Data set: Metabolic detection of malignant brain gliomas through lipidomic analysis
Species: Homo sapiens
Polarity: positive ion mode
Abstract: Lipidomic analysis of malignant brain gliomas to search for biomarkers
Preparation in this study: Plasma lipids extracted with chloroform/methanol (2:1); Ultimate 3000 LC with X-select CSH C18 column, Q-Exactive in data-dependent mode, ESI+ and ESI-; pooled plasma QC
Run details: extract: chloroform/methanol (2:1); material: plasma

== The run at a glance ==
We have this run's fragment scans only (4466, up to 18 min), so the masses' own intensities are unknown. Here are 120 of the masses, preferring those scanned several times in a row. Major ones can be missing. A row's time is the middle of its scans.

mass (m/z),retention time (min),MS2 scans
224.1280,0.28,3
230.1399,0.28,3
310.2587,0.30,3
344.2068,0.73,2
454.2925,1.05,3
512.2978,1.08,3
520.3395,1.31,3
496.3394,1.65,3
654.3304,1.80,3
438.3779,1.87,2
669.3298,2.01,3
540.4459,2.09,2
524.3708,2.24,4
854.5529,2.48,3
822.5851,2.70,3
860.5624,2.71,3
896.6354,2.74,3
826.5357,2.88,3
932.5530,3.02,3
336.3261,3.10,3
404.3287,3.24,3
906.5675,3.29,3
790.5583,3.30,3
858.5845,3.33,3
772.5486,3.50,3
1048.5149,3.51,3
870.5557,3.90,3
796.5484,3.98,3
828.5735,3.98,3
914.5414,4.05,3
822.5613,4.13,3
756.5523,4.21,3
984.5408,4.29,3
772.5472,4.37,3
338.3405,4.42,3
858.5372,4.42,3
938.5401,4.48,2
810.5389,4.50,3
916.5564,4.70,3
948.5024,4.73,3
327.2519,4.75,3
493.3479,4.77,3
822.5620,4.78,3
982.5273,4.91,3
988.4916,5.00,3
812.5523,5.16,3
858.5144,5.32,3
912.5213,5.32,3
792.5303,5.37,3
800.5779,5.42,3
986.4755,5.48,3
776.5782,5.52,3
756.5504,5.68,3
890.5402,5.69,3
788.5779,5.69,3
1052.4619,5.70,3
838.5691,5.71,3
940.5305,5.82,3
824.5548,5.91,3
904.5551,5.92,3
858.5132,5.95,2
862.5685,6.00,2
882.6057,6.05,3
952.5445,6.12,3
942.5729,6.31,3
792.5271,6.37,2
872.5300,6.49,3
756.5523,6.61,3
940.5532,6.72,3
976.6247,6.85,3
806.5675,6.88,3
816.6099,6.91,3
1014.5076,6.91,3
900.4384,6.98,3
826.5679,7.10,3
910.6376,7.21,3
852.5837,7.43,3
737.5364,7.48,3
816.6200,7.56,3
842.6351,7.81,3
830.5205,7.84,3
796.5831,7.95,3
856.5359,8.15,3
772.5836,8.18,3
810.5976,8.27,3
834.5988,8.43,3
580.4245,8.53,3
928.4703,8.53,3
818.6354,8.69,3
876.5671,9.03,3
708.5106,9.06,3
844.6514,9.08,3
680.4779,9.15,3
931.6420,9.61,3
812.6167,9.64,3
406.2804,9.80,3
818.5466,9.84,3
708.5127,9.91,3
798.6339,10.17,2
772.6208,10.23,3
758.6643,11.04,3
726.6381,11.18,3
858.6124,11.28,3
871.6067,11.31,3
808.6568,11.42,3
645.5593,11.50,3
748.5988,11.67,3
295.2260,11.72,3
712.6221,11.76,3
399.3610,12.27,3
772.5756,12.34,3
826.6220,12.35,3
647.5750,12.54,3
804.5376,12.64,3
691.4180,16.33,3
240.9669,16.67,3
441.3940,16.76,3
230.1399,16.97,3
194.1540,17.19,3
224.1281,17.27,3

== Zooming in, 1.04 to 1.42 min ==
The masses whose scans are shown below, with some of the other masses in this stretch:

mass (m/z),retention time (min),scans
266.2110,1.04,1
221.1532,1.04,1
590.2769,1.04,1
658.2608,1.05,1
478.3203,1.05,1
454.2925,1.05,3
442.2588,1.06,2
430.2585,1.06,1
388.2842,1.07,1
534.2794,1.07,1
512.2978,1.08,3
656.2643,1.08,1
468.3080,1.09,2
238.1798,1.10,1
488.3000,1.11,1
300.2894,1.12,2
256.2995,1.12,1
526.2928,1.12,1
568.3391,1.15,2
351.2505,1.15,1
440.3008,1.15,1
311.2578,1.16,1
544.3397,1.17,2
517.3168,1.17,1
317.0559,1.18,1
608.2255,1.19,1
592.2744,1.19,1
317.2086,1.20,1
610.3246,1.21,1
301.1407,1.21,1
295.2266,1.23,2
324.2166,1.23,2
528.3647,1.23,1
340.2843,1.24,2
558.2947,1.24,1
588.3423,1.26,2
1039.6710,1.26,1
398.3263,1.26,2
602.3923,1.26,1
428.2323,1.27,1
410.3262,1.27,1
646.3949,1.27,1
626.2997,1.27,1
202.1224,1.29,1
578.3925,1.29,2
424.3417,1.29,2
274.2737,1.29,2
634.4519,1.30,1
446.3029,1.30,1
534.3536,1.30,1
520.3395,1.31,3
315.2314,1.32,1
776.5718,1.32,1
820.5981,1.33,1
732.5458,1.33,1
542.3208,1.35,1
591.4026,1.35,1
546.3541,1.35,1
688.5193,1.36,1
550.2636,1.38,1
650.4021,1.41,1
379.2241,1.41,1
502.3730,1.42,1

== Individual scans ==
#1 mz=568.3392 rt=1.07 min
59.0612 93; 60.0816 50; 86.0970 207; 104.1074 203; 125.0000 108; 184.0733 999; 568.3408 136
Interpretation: Fragments: 125.0000 C2H6O4P+, 104.1074 C5H14NO+, 86.0970 C5H12N+. Lipid: LPC 22:6 (C30H50NO7P, [M+H]+). The chain is known only by its carbons and double bonds.

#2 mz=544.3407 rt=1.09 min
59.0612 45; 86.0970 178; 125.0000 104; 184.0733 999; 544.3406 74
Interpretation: Level 3: LPC 20:4 | C28H50NO7P | [M+H]+. Double-bond position and branching are not determined.

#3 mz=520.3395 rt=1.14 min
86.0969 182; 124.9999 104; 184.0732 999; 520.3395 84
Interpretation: Level 3: LPC 18:2 | C26H50NO7P | [M+H]+.

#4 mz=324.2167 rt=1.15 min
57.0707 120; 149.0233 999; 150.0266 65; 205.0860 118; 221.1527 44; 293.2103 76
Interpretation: Ion C18H30NO4+, likely [M+NH4]+ of C18H26O4; structure open. Confidence 0.86.

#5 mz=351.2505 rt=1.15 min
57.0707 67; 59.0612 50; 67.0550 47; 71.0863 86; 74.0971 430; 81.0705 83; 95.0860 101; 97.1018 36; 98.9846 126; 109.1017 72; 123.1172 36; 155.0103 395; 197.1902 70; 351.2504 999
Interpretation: Best ion formula, uncertain: C19H36NaO4+.

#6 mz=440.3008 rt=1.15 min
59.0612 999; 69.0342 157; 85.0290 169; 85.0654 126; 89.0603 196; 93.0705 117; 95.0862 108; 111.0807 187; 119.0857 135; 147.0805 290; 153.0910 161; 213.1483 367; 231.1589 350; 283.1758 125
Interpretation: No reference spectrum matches. No formula scored well. Fragments with one fitting formula: 119.0857 C9H11+, 93.0705 C7H9+, 89.0603 C4H9O2+, 85.0290 C4H5O2+, 59.0612 C2H7N2+.

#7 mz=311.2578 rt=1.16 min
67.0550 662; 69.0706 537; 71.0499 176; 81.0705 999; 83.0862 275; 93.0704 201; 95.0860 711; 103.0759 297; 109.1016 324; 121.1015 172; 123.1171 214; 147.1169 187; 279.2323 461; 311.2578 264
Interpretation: Assigned product ions: 95.0860 C7H11+, 81.0705 C6H9+, 67.0550 C5H7+. Composition C19H35O3+; not identified further. Confidence 0.99.

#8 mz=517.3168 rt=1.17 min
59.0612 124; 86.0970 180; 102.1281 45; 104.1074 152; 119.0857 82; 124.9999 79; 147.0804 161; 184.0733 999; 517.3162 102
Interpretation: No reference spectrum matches. No formula scored well. Fragments with one fitting formula: 119.0857 C9H11+, 104.1074 C5H14NO+, 86.0970 C5H12N+, 59.0612 C2H7N2+.

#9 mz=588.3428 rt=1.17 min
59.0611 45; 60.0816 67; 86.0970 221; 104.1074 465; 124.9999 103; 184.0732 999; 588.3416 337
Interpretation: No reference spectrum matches. No formula scored well. Fragments with one fitting formula: 104.1074 C5H14NO+, 86.0970 C5H12N+, 60.0816 C3H10N+.

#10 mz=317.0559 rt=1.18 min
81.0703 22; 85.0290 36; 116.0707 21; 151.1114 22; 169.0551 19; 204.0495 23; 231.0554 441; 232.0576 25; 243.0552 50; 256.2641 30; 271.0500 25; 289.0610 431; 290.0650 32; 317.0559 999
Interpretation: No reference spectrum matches. Candidate ion formulas, none certain: C10H13N4O6S+ 0.11. Losses from the precursor: CO to 289.0610, C2H2O3 to 243.0552, C3H2O3 to 231.0554. Fragments with one fitting formula: 85.0290 C4H5O2+.

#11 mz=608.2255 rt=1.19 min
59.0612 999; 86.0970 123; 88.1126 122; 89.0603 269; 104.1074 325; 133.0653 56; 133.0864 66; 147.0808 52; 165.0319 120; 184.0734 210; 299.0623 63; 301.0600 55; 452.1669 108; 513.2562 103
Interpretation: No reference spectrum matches. No formula scored well. Fragments with one fitting formula: 104.1074 C5H14NO+, 89.0603 C4H9O2+, 88.1126 C5H14N+, 86.0970 C5H12N+, 59.0612 C2H7N2+.

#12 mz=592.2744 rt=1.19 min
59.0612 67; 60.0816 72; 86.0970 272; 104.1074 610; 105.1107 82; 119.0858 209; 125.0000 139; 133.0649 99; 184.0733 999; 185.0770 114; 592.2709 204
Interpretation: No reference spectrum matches. No formula scored well. Fragments with one fitting formula: 119.0858 C9H11+, 104.1074 C5H14NO+, 86.0970 C5H12N+, 60.0816 C3H10N+, 59.0612 C2H7N2+.

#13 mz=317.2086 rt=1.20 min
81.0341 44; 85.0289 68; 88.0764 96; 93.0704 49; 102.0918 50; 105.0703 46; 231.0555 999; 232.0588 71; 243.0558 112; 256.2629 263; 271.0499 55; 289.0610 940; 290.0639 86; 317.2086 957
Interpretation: Composition C18H30NaO3+; not identified further. This ion alone may not settle the call.

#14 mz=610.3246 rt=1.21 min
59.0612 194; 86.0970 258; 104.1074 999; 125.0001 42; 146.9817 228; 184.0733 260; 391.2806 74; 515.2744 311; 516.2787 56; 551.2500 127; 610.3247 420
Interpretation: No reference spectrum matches. No formula scored well. Fragments with one fitting formula: 104.1074 C5H14NO+, 86.0970 C5H12N+, 59.0612 C2H7N2+.

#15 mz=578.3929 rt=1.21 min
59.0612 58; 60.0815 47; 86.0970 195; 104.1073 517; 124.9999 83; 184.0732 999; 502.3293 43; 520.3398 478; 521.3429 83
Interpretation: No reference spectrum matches. No formula scored well. Fragments with one fitting formula: 104.1073 C5H14NO+, 86.0970 C5H12N+, 59.0612 C2H7N2+.

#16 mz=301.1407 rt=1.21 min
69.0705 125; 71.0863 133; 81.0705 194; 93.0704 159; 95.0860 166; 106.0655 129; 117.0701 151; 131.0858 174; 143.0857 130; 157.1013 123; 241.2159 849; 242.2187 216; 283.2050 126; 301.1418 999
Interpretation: Ion C16H22NaO4+, likely [M+Na]+ of C16H22O4; structure open. Confidence 0.71.

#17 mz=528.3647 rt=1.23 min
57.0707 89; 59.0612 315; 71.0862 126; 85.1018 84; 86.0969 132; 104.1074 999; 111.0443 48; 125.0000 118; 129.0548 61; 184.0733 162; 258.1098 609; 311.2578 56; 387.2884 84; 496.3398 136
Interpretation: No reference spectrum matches. No formula scored well. Losses from the precursor: CH4O to 496.3398. Fragments with one fitting formula: 104.1074 C5H14NO+, 86.0969 C5H12N+, 71.0862 C5H11+, 59.0612 C2H7N2+, 57.0707 C4H9+.

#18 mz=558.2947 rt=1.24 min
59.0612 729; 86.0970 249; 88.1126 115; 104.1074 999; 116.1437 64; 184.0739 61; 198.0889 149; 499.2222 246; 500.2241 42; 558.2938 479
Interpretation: Comes out with scan 3, and the two masses fit one molecule, C26H50NO7P, as [M+H]+ there and [M+K]+ here. Likely the lipid LPC 18:2 (C26H50NO7P, [M+K]+). This ion alone may not settle the call. Confidence 0.79.

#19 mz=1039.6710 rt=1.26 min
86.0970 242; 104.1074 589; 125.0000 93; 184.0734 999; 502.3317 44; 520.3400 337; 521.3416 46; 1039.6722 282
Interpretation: Comes out with scan 3, and the two masses fit one molecule, C26H50NO7P, as [M+H]+ there and [2M+H]+ here. So this ion is probably C52H101N2O14P2+.

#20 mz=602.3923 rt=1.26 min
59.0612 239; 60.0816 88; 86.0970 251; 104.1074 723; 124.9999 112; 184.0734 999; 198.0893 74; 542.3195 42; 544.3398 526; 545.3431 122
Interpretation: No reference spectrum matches. No formula scored well. Fragments with one fitting formula: 104.1074 C5H14NO+, 86.0970 C5H12N+, 60.0816 C3H10N+, 59.0612 C2H7N2+.

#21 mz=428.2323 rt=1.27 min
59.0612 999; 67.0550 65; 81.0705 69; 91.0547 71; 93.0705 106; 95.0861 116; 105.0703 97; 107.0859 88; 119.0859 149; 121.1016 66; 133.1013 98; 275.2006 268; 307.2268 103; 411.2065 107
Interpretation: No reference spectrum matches. Candidate ion formulas, none certain: C27H30N3O2+ 0.76; C19H34N5O4S+ 0.15. The first would be C27H29N3O2 as [M+H]+. Losses from the precursor: NH3 to 411.2065. Fragments with one fitting formula: 133.1013 C10H13+, 119.0859 C9H11+, 95.0861 C7H11+, 93.0705 C7H9+, 59.0612 C2H7N2+.

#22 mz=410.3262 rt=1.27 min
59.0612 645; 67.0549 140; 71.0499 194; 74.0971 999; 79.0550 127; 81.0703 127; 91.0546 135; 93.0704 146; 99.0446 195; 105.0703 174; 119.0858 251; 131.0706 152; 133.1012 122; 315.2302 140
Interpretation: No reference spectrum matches. No formula scored well. Fragments with one fitting formula: 119.0858 C9H11+, 105.0703 C8H9+, 93.0704 C7H9+, 74.0971 C4H12N+, 59.0612 C2H7N2+.

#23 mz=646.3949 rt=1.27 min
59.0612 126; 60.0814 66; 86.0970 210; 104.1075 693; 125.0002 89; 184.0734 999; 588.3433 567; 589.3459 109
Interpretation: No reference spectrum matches. No formula scored well. Fragments with one fitting formula: 104.1075 C5H14NO+, 86.0970 C5H12N+, 60.0814 C3H10N+, 59.0612 C2H7N2+.

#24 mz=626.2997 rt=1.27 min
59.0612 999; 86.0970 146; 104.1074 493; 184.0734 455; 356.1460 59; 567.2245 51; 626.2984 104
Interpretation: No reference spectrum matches. No formula scored well. Fragments with one fitting formula: 104.1074 C5H14NO+, 86.0970 C5H12N+, 59.0612 C2H7N2+.

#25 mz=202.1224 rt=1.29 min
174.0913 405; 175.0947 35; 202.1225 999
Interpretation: Composition C13H16NO+; not identified further. Confidence 1.00.

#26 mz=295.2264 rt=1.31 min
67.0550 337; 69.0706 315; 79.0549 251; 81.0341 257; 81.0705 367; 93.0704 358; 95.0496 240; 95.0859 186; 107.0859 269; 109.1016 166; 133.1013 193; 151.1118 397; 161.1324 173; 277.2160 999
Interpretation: Peaks explained: 277.2160 C18H29O2+, 151.1118 C10H15O+, 93.0704 C7H9+, 81.0705 C6H9+. Composition C18H31O3+; not identified further. Confidence 1.00.

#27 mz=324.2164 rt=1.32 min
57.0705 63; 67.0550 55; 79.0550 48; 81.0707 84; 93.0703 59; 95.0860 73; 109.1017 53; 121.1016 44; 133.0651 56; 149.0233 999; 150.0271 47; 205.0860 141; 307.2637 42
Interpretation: Assigned product ions: 149.0233 C8H5O3+, 95.0860 C7H11+, 81.0707 C6H9+. Ion C18H30NO4+, likely [M+NH4]+ of C18H26O4; structure open. Confidence 0.92.

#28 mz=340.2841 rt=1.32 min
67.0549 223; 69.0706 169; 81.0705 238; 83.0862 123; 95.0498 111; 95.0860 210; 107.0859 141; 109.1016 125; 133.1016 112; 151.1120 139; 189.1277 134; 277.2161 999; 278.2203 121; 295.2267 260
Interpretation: Assigned product ions: 295.2267 C18H31O3+, 277.2161 C18H29O2+, 81.0705 C6H9+, 67.0549 C5H7+. Ion C20H38NO3+, likely [M+NH4]+ of C20H34O3; structure open. Confidence 0.87.

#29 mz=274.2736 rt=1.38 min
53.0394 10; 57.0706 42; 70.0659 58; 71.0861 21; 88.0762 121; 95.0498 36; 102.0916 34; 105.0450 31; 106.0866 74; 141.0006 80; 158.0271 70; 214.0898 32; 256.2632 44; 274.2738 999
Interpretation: Assigned ions: 256.2632 C16H34NO+, 71.0861 C5H11+, 57.0706 C4H9+. Composition C16H36NO2+; not identified further. Confidence 0.99. Likely class: Fatty Acyls.

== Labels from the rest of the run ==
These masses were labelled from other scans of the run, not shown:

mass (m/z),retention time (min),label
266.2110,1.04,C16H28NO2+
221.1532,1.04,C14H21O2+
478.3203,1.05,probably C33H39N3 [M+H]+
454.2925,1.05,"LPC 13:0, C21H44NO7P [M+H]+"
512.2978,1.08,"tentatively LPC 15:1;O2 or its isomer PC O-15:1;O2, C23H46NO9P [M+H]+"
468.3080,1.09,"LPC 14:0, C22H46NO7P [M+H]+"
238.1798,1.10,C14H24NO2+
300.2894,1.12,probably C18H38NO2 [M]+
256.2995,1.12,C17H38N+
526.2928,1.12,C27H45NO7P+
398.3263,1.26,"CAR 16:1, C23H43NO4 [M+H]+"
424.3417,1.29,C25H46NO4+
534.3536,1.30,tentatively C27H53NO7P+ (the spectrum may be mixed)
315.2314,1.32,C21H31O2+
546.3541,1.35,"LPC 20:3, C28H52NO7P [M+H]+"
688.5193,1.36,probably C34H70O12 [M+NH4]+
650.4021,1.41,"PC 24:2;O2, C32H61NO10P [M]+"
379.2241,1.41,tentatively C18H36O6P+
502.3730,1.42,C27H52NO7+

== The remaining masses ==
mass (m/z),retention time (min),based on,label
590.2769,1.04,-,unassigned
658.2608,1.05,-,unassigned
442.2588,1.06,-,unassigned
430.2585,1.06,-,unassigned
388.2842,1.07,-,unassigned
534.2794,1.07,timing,probably [M+Na]+ of the molecule that gives 512.2978 (tentatively LPC 15:1;O2 or its isomer PC O-15:1;O2)
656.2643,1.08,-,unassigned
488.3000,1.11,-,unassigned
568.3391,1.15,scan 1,"LPC 22:6, C30H50NO7P [M+H]+"
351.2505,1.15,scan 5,tentatively C19H36NaO4+
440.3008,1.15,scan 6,unassigned
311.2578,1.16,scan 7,C19H35O3+
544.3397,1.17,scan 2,"LPC 20:4, C28H50NO7P [M+H]+"
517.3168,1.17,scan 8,unassigned
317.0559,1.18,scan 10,unassigned
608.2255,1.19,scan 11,unassigned
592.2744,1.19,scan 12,unassigned
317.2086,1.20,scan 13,probably C18H30NaO3+
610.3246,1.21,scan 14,unassigned
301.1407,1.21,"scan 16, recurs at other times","probably C16H22O4 [M+Na]+ (perhaps background, or a peak's tail)"
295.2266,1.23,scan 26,C18H31O3+
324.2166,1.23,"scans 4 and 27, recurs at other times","probably C18H26O4 [M+NH4]+ (perhaps background, or a peak's tail)"
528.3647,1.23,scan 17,unassigned
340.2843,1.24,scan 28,probably C20H34O3 [M+NH4]+
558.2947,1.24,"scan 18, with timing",probably [M+K]+ of the molecule that gives 520.3395 (LPC 18:2)
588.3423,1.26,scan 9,unassigned
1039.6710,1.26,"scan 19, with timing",probably [2M+H]+ of the molecule that gives 520.3395 (LPC 18:2)
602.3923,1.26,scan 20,unassigned
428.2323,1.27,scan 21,unassigned
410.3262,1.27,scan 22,unassigned
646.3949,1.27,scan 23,unassigned
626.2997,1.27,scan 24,unassigned
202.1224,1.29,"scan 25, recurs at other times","C13H16NO+ (perhaps background, or a peak's tail)"
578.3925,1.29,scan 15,unassigned
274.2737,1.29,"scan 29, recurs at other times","C16H36NO2+ (perhaps background, or a peak's tail)"
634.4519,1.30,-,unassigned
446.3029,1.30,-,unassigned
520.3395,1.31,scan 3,"LPC 18:2, C26H50NO7P [M+H]+"
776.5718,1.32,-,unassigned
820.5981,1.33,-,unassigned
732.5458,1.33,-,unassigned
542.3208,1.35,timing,probably [M+Na]+ of the molecule that gives 520.3395 (LPC 18:2)
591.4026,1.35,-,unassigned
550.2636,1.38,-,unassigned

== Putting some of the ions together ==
- At 1.08 min, 2 masses probably come from one molecule, tentatively LPC 15:1;O2 or its isomer PC O-15:1;O2 (C23H46NO9P): 512.2978 [M+H]+ and 534.2794 [M+Na]+.
- At 1.31 min, 4 masses probably come from one molecule, LPC 18:2 (C26H50NO7P): 520.3395 [M+H]+, 542.3208 [M+Na]+, 558.2947 [M+K]+ and 1039.6710 [2M+H]+.